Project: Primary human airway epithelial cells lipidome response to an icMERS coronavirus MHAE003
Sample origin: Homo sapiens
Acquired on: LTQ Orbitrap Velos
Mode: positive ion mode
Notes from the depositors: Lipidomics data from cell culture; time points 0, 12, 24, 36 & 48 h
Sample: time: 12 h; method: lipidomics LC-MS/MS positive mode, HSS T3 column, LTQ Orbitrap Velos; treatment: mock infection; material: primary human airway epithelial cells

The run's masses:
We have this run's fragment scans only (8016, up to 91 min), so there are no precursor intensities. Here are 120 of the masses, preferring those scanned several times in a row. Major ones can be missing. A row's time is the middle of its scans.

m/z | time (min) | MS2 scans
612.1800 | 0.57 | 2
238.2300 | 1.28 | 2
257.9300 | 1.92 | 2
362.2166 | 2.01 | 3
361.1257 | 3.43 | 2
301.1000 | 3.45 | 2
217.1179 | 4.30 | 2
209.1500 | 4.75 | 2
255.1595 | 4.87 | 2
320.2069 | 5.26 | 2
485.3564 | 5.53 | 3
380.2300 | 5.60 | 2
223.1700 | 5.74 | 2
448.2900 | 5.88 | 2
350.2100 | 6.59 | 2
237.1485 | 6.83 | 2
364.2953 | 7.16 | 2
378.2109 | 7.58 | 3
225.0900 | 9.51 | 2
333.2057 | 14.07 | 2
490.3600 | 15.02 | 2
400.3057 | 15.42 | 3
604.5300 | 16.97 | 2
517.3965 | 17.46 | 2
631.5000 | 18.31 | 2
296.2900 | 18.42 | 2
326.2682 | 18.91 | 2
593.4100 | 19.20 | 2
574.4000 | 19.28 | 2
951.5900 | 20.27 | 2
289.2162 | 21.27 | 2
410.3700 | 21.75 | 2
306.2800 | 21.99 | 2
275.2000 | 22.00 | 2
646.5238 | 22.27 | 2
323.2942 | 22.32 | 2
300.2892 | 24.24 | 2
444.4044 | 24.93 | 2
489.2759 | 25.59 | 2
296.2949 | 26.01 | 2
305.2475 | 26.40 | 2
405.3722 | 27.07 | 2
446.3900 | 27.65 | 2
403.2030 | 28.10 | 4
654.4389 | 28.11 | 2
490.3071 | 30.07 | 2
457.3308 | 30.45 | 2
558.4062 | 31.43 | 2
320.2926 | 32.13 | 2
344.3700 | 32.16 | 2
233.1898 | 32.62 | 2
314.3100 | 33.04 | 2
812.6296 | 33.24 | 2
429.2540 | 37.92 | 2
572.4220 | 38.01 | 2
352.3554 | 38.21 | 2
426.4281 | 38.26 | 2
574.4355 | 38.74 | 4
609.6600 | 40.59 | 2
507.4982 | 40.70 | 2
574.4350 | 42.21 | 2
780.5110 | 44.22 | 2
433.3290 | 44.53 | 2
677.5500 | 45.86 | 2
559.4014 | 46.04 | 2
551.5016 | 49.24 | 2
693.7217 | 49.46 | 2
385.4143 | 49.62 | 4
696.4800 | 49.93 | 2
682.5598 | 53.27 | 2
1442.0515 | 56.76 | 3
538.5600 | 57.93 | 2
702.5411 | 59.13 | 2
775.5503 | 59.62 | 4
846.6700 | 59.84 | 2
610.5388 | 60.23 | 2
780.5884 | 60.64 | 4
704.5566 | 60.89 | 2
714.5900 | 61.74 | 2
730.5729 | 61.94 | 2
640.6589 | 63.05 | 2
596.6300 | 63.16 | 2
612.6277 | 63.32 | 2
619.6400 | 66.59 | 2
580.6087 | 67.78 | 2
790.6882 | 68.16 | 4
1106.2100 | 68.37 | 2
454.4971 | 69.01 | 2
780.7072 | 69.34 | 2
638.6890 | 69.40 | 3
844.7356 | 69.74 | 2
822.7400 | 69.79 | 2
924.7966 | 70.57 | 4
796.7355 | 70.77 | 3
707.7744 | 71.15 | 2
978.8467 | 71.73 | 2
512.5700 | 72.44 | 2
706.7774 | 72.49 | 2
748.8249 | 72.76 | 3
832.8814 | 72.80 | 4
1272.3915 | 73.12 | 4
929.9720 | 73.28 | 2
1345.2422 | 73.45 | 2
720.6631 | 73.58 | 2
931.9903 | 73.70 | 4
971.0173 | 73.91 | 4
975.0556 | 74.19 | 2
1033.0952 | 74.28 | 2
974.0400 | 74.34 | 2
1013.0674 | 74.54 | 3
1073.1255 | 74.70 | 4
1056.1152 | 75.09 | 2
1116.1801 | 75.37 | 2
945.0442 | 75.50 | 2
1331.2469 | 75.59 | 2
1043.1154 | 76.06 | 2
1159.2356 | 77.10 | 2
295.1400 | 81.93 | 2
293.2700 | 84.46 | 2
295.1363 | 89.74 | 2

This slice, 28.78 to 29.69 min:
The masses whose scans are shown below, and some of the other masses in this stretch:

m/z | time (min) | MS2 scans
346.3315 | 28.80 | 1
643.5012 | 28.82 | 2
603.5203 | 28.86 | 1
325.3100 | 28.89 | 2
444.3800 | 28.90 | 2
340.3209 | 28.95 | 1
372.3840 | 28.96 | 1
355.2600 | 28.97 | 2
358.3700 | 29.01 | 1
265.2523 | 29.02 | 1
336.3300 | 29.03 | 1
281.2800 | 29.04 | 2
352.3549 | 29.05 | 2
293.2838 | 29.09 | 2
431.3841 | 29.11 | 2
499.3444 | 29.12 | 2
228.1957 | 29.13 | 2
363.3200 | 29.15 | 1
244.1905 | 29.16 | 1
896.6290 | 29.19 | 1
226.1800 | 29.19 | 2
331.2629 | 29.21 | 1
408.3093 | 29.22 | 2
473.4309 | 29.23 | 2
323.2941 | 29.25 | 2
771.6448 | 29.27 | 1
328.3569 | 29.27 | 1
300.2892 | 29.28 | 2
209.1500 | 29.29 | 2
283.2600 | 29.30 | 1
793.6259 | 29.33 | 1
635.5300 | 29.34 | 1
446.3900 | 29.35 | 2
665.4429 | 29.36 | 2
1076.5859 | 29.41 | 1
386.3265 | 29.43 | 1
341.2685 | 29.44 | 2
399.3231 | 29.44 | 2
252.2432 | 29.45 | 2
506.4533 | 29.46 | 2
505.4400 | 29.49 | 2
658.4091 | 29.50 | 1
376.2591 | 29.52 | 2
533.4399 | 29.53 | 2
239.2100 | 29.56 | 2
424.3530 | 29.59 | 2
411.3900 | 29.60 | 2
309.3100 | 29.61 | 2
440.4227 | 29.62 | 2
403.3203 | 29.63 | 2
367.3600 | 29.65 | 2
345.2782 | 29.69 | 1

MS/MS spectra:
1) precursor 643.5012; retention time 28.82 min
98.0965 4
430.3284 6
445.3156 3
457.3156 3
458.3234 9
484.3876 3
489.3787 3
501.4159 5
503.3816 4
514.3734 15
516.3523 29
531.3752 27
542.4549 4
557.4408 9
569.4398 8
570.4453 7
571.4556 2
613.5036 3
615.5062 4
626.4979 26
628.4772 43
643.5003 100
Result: Reads as inorganic or metal-containing ion. This scan alone may not settle the call.

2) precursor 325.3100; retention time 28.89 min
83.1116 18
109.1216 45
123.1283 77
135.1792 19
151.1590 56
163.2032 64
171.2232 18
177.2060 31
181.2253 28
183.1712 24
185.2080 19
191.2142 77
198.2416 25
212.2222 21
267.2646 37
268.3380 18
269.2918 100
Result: Ion formula probably C21H41O2+. This scan alone may not settle the call. Much of the strong signal is not assigned to this ion.

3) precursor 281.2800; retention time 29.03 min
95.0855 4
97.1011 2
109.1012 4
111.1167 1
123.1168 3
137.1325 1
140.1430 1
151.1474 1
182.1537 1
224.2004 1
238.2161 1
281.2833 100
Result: No confident match or formula.

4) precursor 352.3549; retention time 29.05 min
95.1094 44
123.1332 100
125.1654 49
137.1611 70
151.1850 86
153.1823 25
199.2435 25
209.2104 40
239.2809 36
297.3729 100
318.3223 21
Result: The ion is C23H46NO+. This scan alone may not settle the call. Much of the strong signal is not assigned to this ion.

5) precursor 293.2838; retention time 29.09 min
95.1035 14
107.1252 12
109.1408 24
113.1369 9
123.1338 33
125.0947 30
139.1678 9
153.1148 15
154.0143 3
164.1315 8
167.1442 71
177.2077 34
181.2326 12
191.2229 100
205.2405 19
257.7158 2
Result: The ion is C20H37O+. This scan alone may not settle the call. Much of the strong signal is not assigned to this ion.

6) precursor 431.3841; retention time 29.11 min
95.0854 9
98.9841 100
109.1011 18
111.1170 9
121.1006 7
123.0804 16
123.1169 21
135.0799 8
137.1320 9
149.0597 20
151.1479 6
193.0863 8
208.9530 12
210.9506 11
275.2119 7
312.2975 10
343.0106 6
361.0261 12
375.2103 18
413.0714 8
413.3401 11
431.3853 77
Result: By mass alone: 151.1479 C11H19+, 137.1320 C10H17+, 123.1169 C9H15+, 121.1006 C9H13+, 111.1170 C8H15+, 109.1011 C8H13+, 95.0854 C7H11+.

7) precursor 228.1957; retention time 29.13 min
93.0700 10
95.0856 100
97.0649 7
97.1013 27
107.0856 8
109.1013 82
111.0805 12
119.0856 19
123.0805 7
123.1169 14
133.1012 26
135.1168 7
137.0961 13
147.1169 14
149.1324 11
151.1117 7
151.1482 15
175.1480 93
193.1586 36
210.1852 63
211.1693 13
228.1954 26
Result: The ion is C13H26NO2+. Likely class: Fatty Acyls.
Peaks:
  m/z 93.0700 C7H9+
  m/z 95.0856 C7H11+
  m/z 97.0649 C6H9O+
  m/z 97.1013 C7H13+
  m/z 107.0856 C8H11+
  m/z 109.1013 C8H13+
  m/z 111.0805 C7H11O+
  m/z 119.0856 C9H11+
  m/z 123.0805 C8H11O+
  m/z 123.1169 C9H15+
  m/z 133.1012 C10H13+
  m/z 135.1168 C10H15+
  m/z 147.1169 C11H15+
  m/z 149.1324 C11H17+
  m/z 151.1117 C10H15O+
  m/z 151.1482 C11H19+ loss of C2H7NO2
  m/z 175.1480 C13H19+ loss of 2 H2O + NH3
  m/z 193.1586 C13H21O+ loss of H2O + NH3
  m/z 210.1852 C13H24NO+ loss of H2O
  m/z 211.1693 C13H23O2+ loss of NH3
  m/z 228.1954 C13H26NO2+ precursor

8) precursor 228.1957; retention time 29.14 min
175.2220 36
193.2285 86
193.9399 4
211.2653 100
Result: The ion is C13H26NO2+. Much of the strong signal is not assigned to this ion.

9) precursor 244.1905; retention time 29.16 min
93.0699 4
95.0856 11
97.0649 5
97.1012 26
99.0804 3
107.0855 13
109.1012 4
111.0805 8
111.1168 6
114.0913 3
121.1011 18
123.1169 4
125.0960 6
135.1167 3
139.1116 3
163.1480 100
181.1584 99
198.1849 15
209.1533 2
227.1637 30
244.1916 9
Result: The ion is C13H26NO3+.
Peaks:
  m/z 93.0699 C7H9+
  m/z 95.0856 C7H11+
  m/z 97.0649 C6H9O+
  m/z 97.1012 C7H13+
  m/z 107.0855 C8H11+
  m/z 111.0805 C7H11O+
  m/z 111.1168 C8H15+
  m/z 121.1011 C9H13+
  m/z 123.1169 C9H15+
  m/z 125.0960 C8H13O+
  m/z 163.1480 C12H19+
  m/z 181.1584 C12H21O+ loss of CH5NO2
  m/z 198.1849 C12H24NO+ loss of CH2O2
  m/z 227.1637 C13H23O3+ loss of NH3
  m/z 244.1916 C13H26NO3+ precursor

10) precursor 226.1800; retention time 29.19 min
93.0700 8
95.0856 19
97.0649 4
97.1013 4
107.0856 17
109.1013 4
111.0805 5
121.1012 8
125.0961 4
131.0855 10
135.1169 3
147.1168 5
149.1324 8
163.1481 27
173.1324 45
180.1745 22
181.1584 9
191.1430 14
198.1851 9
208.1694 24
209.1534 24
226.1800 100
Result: The ion is C13H24NO2+.
Peaks:
  m/z 93.0700 C7H9+
  m/z 95.0856 C7H11+
  m/z 97.0649 C6H9O+
  m/z 97.1013 C7H13+
  m/z 107.0856 C8H11+
  m/z 109.1013 C8H13+
  m/z 111.0805 C7H11O+
  m/z 121.1012 C9H13+
  m/z 125.0961 C8H13O+
  m/z 131.0855 C10H11+
  m/z 135.1169 C10H15+ loss of C3H9NO2
  m/z 147.1168 C11H15+
  m/z 149.1324 C11H17+ loss of C2H7NO2
  m/z 163.1481 C12H19+ loss of CH5NO2
  m/z 173.1324 C13H17+ loss of 2 H2O + NH3
  m/z 180.1745 C12H22N+ loss of CH2O2
  m/z 181.1584 C12H21O+ loss of CH3NO
  m/z 191.1430 C13H19O+ loss of H2O + NH3
  m/z 198.1851 C12H24NO+ loss of CO
  m/z 208.1694 C13H22NO+ loss of H2O
  m/z 209.1534 C13H21O2+ loss of NH3
  m/z 226.1800 C13H24NO2+ precursor

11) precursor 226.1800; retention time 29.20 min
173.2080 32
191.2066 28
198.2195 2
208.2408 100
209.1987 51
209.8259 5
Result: The ion is C13H24NO2+. This scan alone may not settle the call. Much of the strong signal is not assigned to this ion.

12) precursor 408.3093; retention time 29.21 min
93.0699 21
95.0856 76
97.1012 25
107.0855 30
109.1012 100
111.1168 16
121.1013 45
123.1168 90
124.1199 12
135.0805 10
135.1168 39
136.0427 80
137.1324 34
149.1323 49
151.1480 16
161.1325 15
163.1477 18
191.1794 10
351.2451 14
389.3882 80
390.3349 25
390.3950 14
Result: By mass alone: 163.1477 C12H19+, 161.1325 C12H17+, 151.1480 C11H19+, 149.1323 C11H17+, 137.1324 C10H17+, 135.1168 C10H15+, 123.1168 C9H15+, 121.1013 C9H13+, 111.1168 C8H15+, 109.1012 C8H13+, 107.0855 C8H11+, 97.1012 C7H13+, 95.0856 C7H11+, 93.0699 C7H9+.

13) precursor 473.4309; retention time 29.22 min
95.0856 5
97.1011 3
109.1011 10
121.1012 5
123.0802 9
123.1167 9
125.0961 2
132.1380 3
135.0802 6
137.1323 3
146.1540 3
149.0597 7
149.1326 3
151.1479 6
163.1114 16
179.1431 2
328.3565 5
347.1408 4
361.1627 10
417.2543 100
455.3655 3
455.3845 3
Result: By mass alone: 151.1479 C11H19+, 123.1167 C9H15+, 109.1011 C8H13+, 95.0856 C7H11+.

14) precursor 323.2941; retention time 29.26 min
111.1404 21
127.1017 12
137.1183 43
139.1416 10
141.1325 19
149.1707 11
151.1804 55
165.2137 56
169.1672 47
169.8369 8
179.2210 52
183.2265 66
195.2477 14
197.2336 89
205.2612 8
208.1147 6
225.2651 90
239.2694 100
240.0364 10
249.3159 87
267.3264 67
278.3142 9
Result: The ion is C21H39O2+. This scan alone may not settle the call. Much of the strong signal is not assigned to this ion.

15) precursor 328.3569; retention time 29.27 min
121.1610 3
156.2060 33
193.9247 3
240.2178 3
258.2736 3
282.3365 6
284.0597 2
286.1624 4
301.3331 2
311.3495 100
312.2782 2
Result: Ion formula probably C21H46NO+. This scan alone may not settle the call. Much of the strong signal is not assigned to this ion.

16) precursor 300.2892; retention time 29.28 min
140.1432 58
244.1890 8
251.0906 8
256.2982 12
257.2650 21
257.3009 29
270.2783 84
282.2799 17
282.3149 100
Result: Ion formula probably C18H38NO2+.
Peaks:
  m/z 140.1432 C9H18N+
  m/z 256.2982 C17H38N+ loss of CO2
  m/z 270.2783 C17H36NO+ loss of CH2O
  m/z 282.2799 C18H36NO+ loss of H2O
Ranked candidates for C18H37NO2 [M+H]+:
  2-[2-hydroxyethyl(tetradec-1-enyl)amino]ethanol, CCCCCCCCCCCCC=CN(CCO)CCO (14%)
  other (86%)

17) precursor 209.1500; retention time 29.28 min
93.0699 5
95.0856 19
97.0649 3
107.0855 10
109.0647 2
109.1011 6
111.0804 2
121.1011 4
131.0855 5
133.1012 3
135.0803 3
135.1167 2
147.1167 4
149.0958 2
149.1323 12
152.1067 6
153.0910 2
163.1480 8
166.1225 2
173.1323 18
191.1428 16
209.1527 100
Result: Unknown.

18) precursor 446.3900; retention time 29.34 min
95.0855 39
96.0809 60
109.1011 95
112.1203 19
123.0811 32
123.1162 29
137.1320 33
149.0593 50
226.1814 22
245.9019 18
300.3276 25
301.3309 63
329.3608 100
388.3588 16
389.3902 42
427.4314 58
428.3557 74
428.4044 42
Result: By mass alone: 137.1320 C10H17+, 123.1162 C9H15+, 123.0811 C8H11O+, 109.1011 C8H13+, 96.0809 C6H10N+, 95.0855 C7H11+.

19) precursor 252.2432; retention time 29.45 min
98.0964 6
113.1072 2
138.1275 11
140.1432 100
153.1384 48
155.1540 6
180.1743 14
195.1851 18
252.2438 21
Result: Ion C15H30N3+, likely [M+H]+ of C15H29N3; structure open.
Peaks:
  m/z 98.0964 C6H12N+
  m/z 138.1275 C9H16N+
  m/z 140.1432 C9H18N+
  m/z 153.1384 C9H17N2+ loss of C6H13N
  m/z 155.1540 C9H19N2+ loss of C6H11N
  m/z 180.1743 C12H22N+ loss of C3H8N2
  m/z 195.1851 C12H23N2+ loss of C3H7N
  m/z 252.2438 C15H30N3+ precursor

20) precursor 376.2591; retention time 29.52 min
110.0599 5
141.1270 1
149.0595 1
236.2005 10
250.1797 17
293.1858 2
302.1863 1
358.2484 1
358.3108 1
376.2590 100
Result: Level 4: C21H33N3O3 | [M+H]+.
Peaks:
  m/z 110.0599 C6H8NO+
  m/z 149.0595 C9H9O2+
  m/z 236.2005 C15H26NO+
  m/z 250.1797 C15H24NO2+
  m/z 293.1858 C16H25N2O3+ loss of C5H9N
  m/z 302.1863 C17H24N3O2+ loss of C4H10O
  m/z 376.2590 C21H34N3O3+ precursor

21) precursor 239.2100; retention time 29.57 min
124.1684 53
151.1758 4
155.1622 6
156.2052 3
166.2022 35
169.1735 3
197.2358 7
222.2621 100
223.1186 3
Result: The ion is C14H27N2O+. This scan alone may not settle the call. Much of the strong signal is not assigned to this ion.

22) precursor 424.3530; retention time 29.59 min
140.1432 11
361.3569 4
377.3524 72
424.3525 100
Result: By mass alone: 140.1432 C9H18N+. Tentative formulas, best first: C24H46N3O3+ 0.40.

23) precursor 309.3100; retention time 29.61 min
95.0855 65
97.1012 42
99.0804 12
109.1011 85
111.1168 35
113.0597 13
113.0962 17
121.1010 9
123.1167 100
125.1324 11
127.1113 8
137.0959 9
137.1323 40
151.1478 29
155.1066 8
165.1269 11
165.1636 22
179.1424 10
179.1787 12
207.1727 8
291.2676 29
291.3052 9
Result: By mass alone: 109.1011 C8H13+, 97.1012 C7H13+, 95.0855 C7H11+.

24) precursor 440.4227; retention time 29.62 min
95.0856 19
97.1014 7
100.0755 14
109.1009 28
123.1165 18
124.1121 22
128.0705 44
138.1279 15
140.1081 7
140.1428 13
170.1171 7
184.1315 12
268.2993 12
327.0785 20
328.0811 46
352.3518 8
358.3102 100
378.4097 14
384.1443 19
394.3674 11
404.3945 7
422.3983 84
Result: By mass alone: 140.1428 C9H18N+, 138.1279 C9H16N+, 124.1121 C8H14N+, 123.1165 C9H15+, 109.1009 C8H13+, 97.1014 C7H13+, 95.0856 C7H11+.

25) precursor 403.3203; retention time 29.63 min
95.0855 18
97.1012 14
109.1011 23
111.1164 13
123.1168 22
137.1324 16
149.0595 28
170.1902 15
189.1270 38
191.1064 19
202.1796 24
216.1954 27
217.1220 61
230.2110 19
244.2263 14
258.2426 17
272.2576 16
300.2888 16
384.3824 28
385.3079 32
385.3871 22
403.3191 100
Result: Ion formula probably C26H43O3+.
Peaks:
  m/z 95.0855 C7H11+
  m/z 97.1012 C7H13+
  m/z 109.1011 C8H13+
  m/z 111.1164 C8H15+
  m/z 123.1168 C9H15+
  m/z 137.1324 C10H17+
  m/z 149.0595 C9H9O2+
  m/z 189.1270 C13H17O+
  m/z 191.1064 C12H15O2+
  m/z 217.1220 C14H17O2+
  m/z 385.3079 C26H41O2+ loss of H2O
  m/z 403.3191 C26H43O3+ precursor

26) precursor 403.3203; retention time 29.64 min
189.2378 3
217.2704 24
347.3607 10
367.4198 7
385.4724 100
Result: Ion formula probably C26H43O3+. This scan alone may not settle the call. Much of the strong signal is not assigned to this ion.

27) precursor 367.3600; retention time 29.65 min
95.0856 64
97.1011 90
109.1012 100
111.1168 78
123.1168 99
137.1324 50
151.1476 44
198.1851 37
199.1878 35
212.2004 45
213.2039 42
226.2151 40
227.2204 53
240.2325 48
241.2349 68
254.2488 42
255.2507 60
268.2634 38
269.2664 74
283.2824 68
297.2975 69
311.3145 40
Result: By mass alone: 151.1476 C11H19+, 137.1324 C10H17+, 123.1168 C9H15+, 111.1168 C8H15+, 109.1012 C8H13+, 97.1011 C7H13+, 95.0856 C7H11+.

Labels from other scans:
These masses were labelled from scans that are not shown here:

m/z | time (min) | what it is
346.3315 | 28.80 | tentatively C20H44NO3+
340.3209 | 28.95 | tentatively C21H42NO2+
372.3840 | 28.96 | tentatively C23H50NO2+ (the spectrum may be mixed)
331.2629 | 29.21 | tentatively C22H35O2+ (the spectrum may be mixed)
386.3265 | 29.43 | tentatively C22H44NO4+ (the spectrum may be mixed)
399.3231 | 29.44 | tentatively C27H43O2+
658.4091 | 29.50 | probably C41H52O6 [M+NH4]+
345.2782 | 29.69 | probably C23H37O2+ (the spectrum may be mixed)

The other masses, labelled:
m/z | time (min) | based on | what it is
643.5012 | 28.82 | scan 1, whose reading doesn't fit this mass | unknown
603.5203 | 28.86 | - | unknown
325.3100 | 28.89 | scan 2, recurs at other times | tentatively C21H41O2+ (the spectrum may be mixed) (perhaps background, or a peak's tail)
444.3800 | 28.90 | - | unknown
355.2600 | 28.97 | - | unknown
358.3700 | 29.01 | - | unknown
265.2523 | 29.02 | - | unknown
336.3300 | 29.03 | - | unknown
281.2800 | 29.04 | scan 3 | unknown
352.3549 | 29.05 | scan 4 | probably C23H46NO+ (the spectrum may be mixed)
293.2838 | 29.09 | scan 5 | probably C20H37O+ (the spectrum may be mixed)
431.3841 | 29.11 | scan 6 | unknown
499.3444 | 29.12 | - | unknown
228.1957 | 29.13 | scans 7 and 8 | C13H26NO2+
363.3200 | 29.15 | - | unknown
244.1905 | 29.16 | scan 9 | C13H26NO3+
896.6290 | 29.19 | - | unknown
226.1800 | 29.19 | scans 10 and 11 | C13H24NO2+
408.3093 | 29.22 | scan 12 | unknown
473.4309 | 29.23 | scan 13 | unknown
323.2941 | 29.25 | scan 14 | probably C21H39O2+ (the spectrum may be mixed)
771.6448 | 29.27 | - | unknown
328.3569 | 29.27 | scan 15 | tentatively C21H46NO+ (the spectrum may be mixed)
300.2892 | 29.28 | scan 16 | tentatively C18H38NO2+
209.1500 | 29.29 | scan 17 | unknown
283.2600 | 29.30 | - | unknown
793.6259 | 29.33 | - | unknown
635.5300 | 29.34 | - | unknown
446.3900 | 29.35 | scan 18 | unknown
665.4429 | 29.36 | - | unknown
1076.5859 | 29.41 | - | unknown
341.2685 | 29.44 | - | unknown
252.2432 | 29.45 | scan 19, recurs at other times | probably C15H29N3 [M+H]+ (perhaps background, or a peak's tail)
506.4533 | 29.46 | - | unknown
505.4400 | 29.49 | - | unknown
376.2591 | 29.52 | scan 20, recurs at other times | probably C21H33N3O3 [M+H]+ (perhaps background, or a peak's tail)
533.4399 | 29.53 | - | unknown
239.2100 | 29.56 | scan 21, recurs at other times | probably C14H27N2O+ (the spectrum may be mixed) (perhaps background, or a peak's tail)
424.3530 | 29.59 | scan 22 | unknown
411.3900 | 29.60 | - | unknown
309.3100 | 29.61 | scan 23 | unknown
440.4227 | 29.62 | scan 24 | unknown
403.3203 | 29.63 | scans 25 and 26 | tentatively C26H43O3+
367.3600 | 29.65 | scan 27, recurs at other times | unknown (perhaps background, or a peak's tail)